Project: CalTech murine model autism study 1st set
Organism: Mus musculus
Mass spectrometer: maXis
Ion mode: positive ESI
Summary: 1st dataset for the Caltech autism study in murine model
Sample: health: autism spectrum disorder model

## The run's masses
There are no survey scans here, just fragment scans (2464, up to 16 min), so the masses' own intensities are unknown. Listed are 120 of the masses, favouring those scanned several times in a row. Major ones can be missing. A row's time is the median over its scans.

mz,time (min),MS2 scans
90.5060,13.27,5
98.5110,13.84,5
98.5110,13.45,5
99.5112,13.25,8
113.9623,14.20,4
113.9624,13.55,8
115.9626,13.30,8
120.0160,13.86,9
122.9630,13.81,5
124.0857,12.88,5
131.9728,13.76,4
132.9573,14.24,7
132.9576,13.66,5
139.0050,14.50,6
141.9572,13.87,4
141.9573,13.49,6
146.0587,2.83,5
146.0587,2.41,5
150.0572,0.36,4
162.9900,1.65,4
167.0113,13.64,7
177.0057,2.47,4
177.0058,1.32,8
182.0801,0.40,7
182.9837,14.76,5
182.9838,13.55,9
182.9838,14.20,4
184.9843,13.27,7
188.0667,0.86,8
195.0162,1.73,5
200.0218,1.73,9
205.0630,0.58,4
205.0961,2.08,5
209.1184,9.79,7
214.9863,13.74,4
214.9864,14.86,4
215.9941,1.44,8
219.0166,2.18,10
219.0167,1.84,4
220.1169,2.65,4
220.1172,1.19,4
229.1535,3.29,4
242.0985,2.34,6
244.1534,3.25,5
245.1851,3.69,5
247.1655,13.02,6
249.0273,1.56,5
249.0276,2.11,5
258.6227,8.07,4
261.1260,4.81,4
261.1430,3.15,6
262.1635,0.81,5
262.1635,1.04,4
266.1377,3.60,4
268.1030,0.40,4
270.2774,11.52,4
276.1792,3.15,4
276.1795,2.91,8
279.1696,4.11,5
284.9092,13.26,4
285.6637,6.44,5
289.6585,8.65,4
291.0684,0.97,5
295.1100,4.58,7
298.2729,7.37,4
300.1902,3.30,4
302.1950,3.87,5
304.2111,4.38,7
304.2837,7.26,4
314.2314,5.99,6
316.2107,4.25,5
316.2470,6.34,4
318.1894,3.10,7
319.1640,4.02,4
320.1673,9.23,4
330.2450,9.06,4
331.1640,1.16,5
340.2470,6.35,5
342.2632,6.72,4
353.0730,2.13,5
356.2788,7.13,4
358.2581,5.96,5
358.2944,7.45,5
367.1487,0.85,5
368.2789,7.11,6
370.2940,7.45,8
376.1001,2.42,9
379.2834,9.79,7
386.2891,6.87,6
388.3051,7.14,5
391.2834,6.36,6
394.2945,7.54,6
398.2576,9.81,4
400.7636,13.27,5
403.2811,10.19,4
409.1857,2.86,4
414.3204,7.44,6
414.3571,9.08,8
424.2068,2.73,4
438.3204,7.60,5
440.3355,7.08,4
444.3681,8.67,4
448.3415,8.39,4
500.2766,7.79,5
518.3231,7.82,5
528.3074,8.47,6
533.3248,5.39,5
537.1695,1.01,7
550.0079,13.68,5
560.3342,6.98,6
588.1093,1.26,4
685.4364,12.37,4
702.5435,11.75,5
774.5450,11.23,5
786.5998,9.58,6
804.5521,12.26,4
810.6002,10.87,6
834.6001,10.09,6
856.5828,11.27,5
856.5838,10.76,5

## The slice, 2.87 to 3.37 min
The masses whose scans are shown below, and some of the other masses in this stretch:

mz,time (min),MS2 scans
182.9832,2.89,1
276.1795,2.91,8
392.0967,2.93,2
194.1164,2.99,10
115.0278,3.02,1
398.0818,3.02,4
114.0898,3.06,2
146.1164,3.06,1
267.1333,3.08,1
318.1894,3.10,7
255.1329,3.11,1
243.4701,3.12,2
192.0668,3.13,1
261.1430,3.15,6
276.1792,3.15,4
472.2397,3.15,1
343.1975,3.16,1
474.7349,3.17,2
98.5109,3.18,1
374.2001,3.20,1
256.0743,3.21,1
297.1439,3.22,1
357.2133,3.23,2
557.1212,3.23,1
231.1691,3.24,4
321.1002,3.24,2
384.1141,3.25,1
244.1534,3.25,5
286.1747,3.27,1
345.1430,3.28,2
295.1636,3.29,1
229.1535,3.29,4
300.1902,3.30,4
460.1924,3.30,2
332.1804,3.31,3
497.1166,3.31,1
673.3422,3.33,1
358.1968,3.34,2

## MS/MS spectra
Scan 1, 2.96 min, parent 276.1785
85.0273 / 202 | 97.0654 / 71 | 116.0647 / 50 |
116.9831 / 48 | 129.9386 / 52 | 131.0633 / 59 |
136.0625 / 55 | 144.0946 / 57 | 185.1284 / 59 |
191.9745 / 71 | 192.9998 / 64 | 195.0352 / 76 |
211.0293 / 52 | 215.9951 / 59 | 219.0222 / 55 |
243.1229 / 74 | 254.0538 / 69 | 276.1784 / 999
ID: Best ion formula, uncertain: C13H26NO5+. This scan alone may not settle the call.

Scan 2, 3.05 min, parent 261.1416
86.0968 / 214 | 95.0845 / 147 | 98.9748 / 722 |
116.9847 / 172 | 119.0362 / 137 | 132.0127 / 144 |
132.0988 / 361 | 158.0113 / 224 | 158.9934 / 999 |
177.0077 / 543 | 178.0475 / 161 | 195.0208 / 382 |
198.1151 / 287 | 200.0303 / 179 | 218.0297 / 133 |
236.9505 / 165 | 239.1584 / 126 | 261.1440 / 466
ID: Composition C11H21N2O5+; not identified further. This scan alone may not settle the call. Much of the strong signal is not assigned to this ion.

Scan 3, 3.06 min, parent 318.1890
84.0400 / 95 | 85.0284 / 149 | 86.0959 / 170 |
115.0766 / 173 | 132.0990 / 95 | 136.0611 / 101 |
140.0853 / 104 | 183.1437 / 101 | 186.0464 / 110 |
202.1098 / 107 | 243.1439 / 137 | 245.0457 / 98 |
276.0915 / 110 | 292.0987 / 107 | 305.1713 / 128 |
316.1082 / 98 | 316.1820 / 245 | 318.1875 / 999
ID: Best ion formula, uncertain: C15H28NO6+. This spectrum alone may not be enough to confirm it.

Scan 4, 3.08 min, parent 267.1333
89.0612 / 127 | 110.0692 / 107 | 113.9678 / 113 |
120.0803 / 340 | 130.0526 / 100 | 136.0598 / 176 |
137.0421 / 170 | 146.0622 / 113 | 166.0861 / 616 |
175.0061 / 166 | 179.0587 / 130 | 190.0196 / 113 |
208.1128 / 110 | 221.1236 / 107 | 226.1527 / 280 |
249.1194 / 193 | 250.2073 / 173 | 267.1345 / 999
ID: [M+H]+ of C13H18N2O4; a weak lead is H-Thr-Phe-OH, CC(O)C(N)C(=O)NC(Cc1ccccc1)C(=O)O or something close to it.

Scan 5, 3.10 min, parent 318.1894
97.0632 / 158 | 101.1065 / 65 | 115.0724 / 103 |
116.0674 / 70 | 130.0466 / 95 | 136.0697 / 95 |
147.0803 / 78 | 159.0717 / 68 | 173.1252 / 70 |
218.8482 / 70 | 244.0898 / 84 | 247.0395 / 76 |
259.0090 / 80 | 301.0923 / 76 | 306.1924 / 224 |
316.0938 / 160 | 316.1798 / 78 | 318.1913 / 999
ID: Best ion formula, uncertain: C15H28NO6+. This spectrum alone may not be enough to confirm it.

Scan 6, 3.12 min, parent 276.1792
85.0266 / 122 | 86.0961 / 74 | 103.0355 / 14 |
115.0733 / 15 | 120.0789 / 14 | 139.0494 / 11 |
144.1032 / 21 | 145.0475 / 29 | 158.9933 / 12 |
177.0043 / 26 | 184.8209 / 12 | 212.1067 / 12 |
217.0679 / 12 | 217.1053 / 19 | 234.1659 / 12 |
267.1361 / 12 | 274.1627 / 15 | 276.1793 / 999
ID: Ion C13H26NO5+, likely [M+H]+ of C13H25NO5; structure open.

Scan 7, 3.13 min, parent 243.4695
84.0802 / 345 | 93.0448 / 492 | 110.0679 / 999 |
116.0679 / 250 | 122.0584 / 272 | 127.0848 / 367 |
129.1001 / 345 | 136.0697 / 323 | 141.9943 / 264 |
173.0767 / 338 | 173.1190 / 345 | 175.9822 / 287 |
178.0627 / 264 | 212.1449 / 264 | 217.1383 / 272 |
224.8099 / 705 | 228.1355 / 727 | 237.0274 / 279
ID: No confident formula. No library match.

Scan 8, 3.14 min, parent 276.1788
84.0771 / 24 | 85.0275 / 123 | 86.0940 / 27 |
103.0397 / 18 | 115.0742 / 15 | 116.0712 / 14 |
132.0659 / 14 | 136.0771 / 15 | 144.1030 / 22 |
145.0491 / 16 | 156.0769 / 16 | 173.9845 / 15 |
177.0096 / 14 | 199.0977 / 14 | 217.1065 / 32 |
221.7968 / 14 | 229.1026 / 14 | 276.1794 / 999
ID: Ion C13H26NO5+, likely [M+H]+ of C13H25NO5; structure open. Estimated probability 0.76.
Fragment ions:
276.1794: precursor
217.1065: C10H17O5+ (C3H9N lost)
145.0491: C6H9O4+
132.0659: C5H10NO3+
115.0742: C6H11O2+
85.0275: C4H5O2+

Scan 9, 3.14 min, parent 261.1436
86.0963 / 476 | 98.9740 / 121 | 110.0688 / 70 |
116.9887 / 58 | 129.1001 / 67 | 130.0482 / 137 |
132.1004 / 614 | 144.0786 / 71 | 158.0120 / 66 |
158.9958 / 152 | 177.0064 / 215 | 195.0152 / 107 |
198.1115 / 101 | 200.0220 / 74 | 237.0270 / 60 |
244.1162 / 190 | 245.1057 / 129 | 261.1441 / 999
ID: [M+H]+ of C11H20N2O5; a weak lead is gamma-Glutamylleucine, CC(C)CC(NC(=O)CCC(N)C(=O)O)C(=O)O or something close to it. Estimated probability 0.58. Class: Carboxylic acids and derivatives.
Fragment ions:
261.1441: precursor
244.1162: C11H18NO5+ (NH3 lost)
198.1115: C10H16NO3+ (CH5NO2 lost)
144.0786: C10H10N+
132.1004: C6H14NO2+
130.0482: C5H8NO3+
129.1001: C6H13N2O+
86.0963: C5H12N+
Candidates for C11H20N2O5 [M+H]+, with the chance of each:
gamma-Glutamylleucine, CC(C)CC(NC(=O)CCC(N)C(=O)O)C(=O)O 0.36
gamma-Glu-Ile, CCC(C)C(NC(=O)CCC(N)C(=O)O)C(=O)O 0.29
2-[[(4S)-4-amino-4-carboxybutanoyl]amino]hexanoic acid, CCCCC(NC(=O)CCC(N)C(=O)O)C(=O)O 0.06
other 0.29

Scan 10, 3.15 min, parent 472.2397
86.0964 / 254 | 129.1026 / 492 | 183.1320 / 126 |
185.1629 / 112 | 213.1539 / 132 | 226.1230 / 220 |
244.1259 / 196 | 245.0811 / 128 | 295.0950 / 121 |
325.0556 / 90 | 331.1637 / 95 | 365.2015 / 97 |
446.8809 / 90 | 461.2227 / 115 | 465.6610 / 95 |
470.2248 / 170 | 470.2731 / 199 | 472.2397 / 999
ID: Fragments with one fitting formula: 129.1026 C6H13N2O+, 86.0964 C5H12N+. No confident formula. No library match.

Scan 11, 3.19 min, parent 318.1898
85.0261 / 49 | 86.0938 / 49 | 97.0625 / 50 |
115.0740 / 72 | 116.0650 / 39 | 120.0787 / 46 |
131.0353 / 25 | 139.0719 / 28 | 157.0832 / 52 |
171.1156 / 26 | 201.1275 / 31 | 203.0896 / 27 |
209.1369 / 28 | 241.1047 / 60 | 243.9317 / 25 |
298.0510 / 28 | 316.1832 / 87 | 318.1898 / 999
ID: Best ion formula, uncertain: C15H28NO6+. This spectrum alone may not be enough to confirm it.

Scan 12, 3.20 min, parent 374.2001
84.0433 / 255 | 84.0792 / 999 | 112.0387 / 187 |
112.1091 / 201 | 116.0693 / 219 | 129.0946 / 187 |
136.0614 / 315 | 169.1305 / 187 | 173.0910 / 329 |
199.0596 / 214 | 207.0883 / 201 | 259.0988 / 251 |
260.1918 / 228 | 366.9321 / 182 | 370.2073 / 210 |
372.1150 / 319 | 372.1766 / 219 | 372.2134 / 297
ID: Fragments with one fitting formula: 116.0693 C5H10NO2+, 112.0387 C5H6NO2+, 84.0792 C5H10N+. No confident formula. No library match.

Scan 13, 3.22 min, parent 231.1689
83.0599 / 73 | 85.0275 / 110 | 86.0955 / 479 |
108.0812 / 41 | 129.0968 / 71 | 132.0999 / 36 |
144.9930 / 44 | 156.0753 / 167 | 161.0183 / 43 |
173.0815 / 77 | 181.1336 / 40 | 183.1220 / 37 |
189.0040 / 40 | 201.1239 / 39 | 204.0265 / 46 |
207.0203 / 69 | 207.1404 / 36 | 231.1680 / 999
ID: Best ion formula, uncertain: C11H23N2O3+. Estimated probability 0.53.
Fragment ions:
231.1680: precursor
181.1336: C10H17N2O+
132.0999: C6H14NO2+ (C5H9NO lost)
108.0812: C7H10N+
86.0955: C5H12N+
85.0275: C4H5O2+
83.0599: C4H7N2+

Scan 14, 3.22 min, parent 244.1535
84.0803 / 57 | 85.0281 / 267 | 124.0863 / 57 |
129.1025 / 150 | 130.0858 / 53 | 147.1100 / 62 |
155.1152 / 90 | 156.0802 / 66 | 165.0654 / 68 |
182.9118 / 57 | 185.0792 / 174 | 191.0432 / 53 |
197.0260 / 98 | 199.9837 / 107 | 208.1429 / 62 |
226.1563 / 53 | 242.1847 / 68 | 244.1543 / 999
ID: Best ion formula, uncertain: C12H22NO4+.

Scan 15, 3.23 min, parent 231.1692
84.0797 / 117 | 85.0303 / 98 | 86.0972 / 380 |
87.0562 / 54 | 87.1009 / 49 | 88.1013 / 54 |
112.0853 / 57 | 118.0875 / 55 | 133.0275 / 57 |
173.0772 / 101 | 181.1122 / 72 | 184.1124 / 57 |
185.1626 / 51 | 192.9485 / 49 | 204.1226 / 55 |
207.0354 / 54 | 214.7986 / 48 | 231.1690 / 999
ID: Ion C11H23N2O3+, likely [M+H]+ of C11H22N2O3; structure open.

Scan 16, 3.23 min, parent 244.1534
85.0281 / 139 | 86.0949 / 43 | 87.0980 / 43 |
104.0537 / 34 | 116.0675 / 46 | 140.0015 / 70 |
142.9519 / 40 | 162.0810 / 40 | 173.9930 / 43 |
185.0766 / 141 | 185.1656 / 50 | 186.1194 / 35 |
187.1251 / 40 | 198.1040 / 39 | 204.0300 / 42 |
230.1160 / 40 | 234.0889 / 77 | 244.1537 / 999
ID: Composition C12H22NO4+; not identified further. This scan alone may not settle the call.

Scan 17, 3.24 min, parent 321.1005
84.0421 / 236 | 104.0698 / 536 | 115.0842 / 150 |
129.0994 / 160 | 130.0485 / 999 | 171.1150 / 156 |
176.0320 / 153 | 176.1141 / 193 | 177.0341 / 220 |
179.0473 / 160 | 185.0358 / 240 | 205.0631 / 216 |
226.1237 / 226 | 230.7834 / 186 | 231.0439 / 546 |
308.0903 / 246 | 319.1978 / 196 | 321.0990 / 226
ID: Fragments with one fitting formula: 104.0698 C4H10NO2+. Ranked ion formulas (unconfirmed): C14H17N4O3S+, score 0.32. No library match.

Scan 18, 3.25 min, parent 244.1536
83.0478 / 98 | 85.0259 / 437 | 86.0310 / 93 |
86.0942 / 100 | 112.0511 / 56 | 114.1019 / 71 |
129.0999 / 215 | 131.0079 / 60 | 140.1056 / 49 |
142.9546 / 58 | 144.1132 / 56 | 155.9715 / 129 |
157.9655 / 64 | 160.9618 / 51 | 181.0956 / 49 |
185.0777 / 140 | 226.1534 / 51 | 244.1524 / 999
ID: Composition C12H22NO4+; not identified further.

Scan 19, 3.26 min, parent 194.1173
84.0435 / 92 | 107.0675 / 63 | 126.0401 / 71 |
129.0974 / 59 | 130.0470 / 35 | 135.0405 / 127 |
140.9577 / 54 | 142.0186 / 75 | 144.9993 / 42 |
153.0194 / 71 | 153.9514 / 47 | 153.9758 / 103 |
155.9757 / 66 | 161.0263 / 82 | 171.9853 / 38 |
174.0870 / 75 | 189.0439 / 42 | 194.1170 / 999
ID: Best ion formula, uncertain: C11H16NO2+. This scan alone may not settle the call.

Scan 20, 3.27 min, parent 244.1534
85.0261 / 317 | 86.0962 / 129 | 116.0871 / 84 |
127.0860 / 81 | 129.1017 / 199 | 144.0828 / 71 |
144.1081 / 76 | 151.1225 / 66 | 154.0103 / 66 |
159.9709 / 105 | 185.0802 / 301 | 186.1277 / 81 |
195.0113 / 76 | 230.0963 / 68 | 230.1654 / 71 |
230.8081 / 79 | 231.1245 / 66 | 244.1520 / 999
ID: Composition C12H22NO4+; not identified further. This scan alone may not settle the call.

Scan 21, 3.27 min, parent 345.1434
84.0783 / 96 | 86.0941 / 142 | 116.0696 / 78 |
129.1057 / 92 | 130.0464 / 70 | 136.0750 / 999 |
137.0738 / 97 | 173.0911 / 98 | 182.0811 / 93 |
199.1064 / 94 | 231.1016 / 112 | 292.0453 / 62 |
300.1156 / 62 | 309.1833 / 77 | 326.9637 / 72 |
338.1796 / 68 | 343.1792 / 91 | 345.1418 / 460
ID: [M+H]+ of C18H20N2O5; probably Tyr-Tyr, NC(Cc1ccc(O)cc1)C(=O)NC(Cc1ccc(O)cc1)C(=O)O or a near isomer. Estimated probability 0.74.
Fragment ions:
345.1418: precursor
231.1016: C14H15O3+
199.1064: C9H15N2O3+
182.0811: C9H12NO3+
173.0911: C7H13N2O3+
136.0750: C8H10NO+
116.0696: C5H10NO2+
Candidates for C18H20N2O5 [M+H]+, with the chance of each:
Tyr-Tyr, NC(Cc1ccc(O)cc1)C(=O)NC(Cc1ccc(O)cc1)C(=O)O 0.45
other 0.55

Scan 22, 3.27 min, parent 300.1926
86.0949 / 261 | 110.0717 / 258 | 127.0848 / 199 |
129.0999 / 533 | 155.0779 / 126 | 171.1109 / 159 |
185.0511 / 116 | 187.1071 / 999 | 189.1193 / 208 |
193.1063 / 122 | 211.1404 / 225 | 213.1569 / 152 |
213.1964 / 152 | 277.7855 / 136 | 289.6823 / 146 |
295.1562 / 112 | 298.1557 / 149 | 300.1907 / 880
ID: Ion C14H26N3O4+, likely [M+H]+ of C14H25N3O4; structure open. This scan alone may not settle the call. Estimated probability 0.87.
Fragment ions:
300.1907: precursor
213.1964: C12H25N2O+ (C2HNO3 lost)
213.1569: C11H21N2O2+ (C3H5NO2 lost)
187.1071: C8H15N2O3+
171.1109: C8H15N2O2+
127.0848: C6H11N2O+
86.0949: C5H12N+
Candidates for C14H25N3O4 [M+H]+, with the chance of each:
Ile-Pro-Ala, CCC(C)C(N)C(=O)N1CCCC1C(=O)NC(C)C(=O)O 0.32
Leu-Pro-Ala, CC(C)CC(N)C(=O)N1CCCC1C(=O)NC(C)C(=O)O 0.15
other 0.53

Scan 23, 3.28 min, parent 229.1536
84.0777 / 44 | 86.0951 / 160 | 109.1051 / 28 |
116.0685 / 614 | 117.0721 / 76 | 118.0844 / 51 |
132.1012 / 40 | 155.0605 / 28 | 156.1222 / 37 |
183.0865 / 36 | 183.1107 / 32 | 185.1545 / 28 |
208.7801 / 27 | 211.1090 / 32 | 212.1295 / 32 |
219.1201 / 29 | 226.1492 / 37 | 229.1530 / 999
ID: Ion C11H21N2O3+, likely [M+H]+ of C11H20N2O3; structure open.

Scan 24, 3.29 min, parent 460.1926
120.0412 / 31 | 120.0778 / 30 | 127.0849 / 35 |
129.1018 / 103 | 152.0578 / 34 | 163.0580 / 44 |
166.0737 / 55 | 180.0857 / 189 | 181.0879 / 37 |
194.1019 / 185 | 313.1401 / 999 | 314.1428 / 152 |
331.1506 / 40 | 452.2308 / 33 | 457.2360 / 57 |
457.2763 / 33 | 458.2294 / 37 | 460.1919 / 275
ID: [M+H]+ of C20H25N7O6; best candidate, uncertain: 5-methyltetrahydrofolic acid, CN1c2c(nc(N)[nH]c2=O)NCC1CNc1ccc(C(=O)NC(CCC(=O)O)C(=O)O)cc1. Estimated probability 0.52. Class: Pteridines and derivatives.
Fragment ions:
460.1919: precursor
129.1018: C6H13N2O+
Candidates for C20H25N7O6 [M+H]+, with the chance of each:
5-methyltetrahydrofolic acid, CN1c2c(nc(N)[nH]c2=O)NCC1CNc1ccc(C(=O)NC(CCC(=O)O)C(=O)O)cc1 0.52
other 0.48

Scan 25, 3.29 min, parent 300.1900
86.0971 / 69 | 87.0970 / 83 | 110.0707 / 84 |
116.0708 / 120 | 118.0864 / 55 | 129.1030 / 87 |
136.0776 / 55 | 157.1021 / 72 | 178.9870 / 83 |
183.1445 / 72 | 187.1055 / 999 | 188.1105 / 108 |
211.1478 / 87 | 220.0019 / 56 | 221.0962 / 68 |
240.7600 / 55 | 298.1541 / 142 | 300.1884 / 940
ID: Ion C14H26N3O4+, likely [M+H]+ of C14H25N3O4; structure open. Estimated probability 0.80.
Fragment ions:
300.1884: precursor
187.1055: C8H15N2O3+
118.0864: C5H12NO2+
116.0708: C5H10NO2+
110.0707: C5H8N3+
86.0971: C5H12N+
Candidates for C14H25N3O4 [M+H]+, with the chance of each:
Ile-Pro-Ala, CCC(C)C(N)C(=O)N1CCCC1C(=O)NC(C)C(=O)O 0.21
Leu-Pro-Ala, CC(C)CC(N)C(=O)N1CCCC1C(=O)NC(C)C(=O)O 0.06
Ile-Ala-Pro, CCC(C)C(N)C(=O)NC(C)C(=O)N1CCCC1C(=O)O 0.03
other 0.70

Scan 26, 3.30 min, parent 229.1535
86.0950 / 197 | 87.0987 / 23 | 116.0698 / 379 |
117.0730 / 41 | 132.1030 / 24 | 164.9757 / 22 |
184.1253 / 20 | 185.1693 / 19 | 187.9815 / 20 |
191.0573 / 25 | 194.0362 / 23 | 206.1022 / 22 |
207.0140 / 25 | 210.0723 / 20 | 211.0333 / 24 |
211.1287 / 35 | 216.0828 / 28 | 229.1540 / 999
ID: Ion C11H21N2O3+, likely [M+H]+ of C11H20N2O3; structure open. This scan alone may not settle the call. Estimated probability 0.88.
Fragment ions:
229.1540: precursor
116.0698: C5H10NO2+
86.0950: C5H12N+

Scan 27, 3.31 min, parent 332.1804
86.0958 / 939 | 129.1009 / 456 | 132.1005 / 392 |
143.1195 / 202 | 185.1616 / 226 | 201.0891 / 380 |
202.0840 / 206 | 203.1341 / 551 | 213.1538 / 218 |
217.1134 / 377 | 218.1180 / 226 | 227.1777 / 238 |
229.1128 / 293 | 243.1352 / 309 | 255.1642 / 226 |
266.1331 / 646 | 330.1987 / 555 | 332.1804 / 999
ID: Precursor loses C8H13NO5 to 129.1009. Fragments with one fitting formula: 86.0958 C5H12N+. No confident formula. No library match.

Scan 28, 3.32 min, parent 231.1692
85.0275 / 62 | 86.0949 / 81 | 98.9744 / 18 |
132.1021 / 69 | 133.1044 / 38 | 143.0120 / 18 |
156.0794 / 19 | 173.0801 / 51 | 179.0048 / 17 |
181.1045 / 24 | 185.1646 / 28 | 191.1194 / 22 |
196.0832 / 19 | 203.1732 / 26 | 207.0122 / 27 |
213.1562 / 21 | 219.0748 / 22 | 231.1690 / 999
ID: Ion C11H23N2O3+, likely [M+H]+ of C11H22N2O3; structure open.

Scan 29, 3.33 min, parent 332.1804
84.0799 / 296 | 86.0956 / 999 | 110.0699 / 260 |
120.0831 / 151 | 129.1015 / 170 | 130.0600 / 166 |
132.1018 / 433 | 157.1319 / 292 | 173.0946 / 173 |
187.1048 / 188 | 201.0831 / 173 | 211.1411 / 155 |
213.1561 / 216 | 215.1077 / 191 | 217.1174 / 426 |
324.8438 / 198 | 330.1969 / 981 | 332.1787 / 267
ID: Best ion formula, uncertain: C14H26N3O6+. This spectrum alone may not be enough to confirm it. Estimated probability 0.60.
Fragment ions:
332.1787: precursor
217.1174: C9H17N2O4+
173.0946: C12H13O+
157.1319: C8H17N2O+
132.1018: C6H14NO2+
130.0600: C4H8N3O2+
129.1015: C6H13N2O+
110.0699: C5H8N3+
86.0956: C5H12N+
84.0799: C5H10N+

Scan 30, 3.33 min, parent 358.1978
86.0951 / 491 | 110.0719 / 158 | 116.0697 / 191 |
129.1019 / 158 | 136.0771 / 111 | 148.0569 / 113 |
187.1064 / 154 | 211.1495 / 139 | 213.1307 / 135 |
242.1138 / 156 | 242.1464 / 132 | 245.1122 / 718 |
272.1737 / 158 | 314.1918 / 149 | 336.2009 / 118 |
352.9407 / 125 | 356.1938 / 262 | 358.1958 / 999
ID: Best ion formula, uncertain: C16H28N3O6+. This scan alone may not settle the call. Estimated probability 0.88.
Fragment ions:
358.1958: precursor
245.1122: C10H17N2O5+
187.1064: C8H15N2O3+
129.1019: C6H13N2O+
116.0697: C5H10NO2+
86.0951: C5H12N+
Candidates for C16H27N3O6 [M+H]+, with the chance of each:
Ile-Pro-Glu, CCC(C)C(N)C(=O)N1CCCC1C(=O)NC(CCC(=O)O)C(=O)O 0.12
Leu-Pro-Glu, CC(C)CC(N)C(=O)N1CCCC1C(=O)NC(CCC(=O)O)C(=O)O 0.12
Ile-Glu-Pro, CCC(C)C(N)C(=O)NC(CCC(=O)O)C(=O)N1CCCC1C(=O)O 0.04
other 0.72

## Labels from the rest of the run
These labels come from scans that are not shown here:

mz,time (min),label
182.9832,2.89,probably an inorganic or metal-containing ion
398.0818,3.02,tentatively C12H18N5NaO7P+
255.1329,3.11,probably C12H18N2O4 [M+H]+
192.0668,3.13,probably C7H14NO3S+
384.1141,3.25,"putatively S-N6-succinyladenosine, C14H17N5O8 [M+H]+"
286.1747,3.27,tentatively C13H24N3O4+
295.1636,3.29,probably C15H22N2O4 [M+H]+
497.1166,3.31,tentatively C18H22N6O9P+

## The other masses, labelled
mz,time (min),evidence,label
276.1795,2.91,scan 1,tentatively C13H26NO5+
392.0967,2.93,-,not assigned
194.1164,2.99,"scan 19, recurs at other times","tentatively C11H16NO2+ (perhaps background, or a peak's tail)"
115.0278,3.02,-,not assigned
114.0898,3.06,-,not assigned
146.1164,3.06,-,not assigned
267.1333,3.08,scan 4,"tentatively H-Thr-Phe-OH or an isomer, C13H18N2O4 [M+H]+"
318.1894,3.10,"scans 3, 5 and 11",tentatively C15H28NO6+
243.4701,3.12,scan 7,not assigned
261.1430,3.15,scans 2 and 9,"tentatively gamma-Glutamylleucine or an isomer, C11H20N2O5 [M+H]+"
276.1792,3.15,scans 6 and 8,probably C13H25NO5 [M+H]+
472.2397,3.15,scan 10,not assigned
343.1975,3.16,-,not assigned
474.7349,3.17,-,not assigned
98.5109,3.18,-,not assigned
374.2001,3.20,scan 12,not assigned
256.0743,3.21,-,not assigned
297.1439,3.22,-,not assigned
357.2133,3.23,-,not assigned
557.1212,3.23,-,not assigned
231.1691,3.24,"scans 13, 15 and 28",probably C11H22N2O3 [M+H]+
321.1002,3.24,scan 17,not assigned
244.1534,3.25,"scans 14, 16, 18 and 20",tentatively C12H22NO4+
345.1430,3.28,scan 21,"likely Tyr-Tyr or an isomer, C18H20N2O5 [M+H]+"
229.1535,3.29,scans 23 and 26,probably C11H20N2O3 [M+H]+
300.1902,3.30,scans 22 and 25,probably C14H25N3O4 [M+H]+
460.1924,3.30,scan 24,"tentatively 5-methyltetrahydrofolic acid, C20H25N7O6 [M+H]+"
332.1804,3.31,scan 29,tentatively C14H26N3O6+
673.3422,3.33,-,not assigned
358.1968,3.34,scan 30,tentatively C16H28N3O6+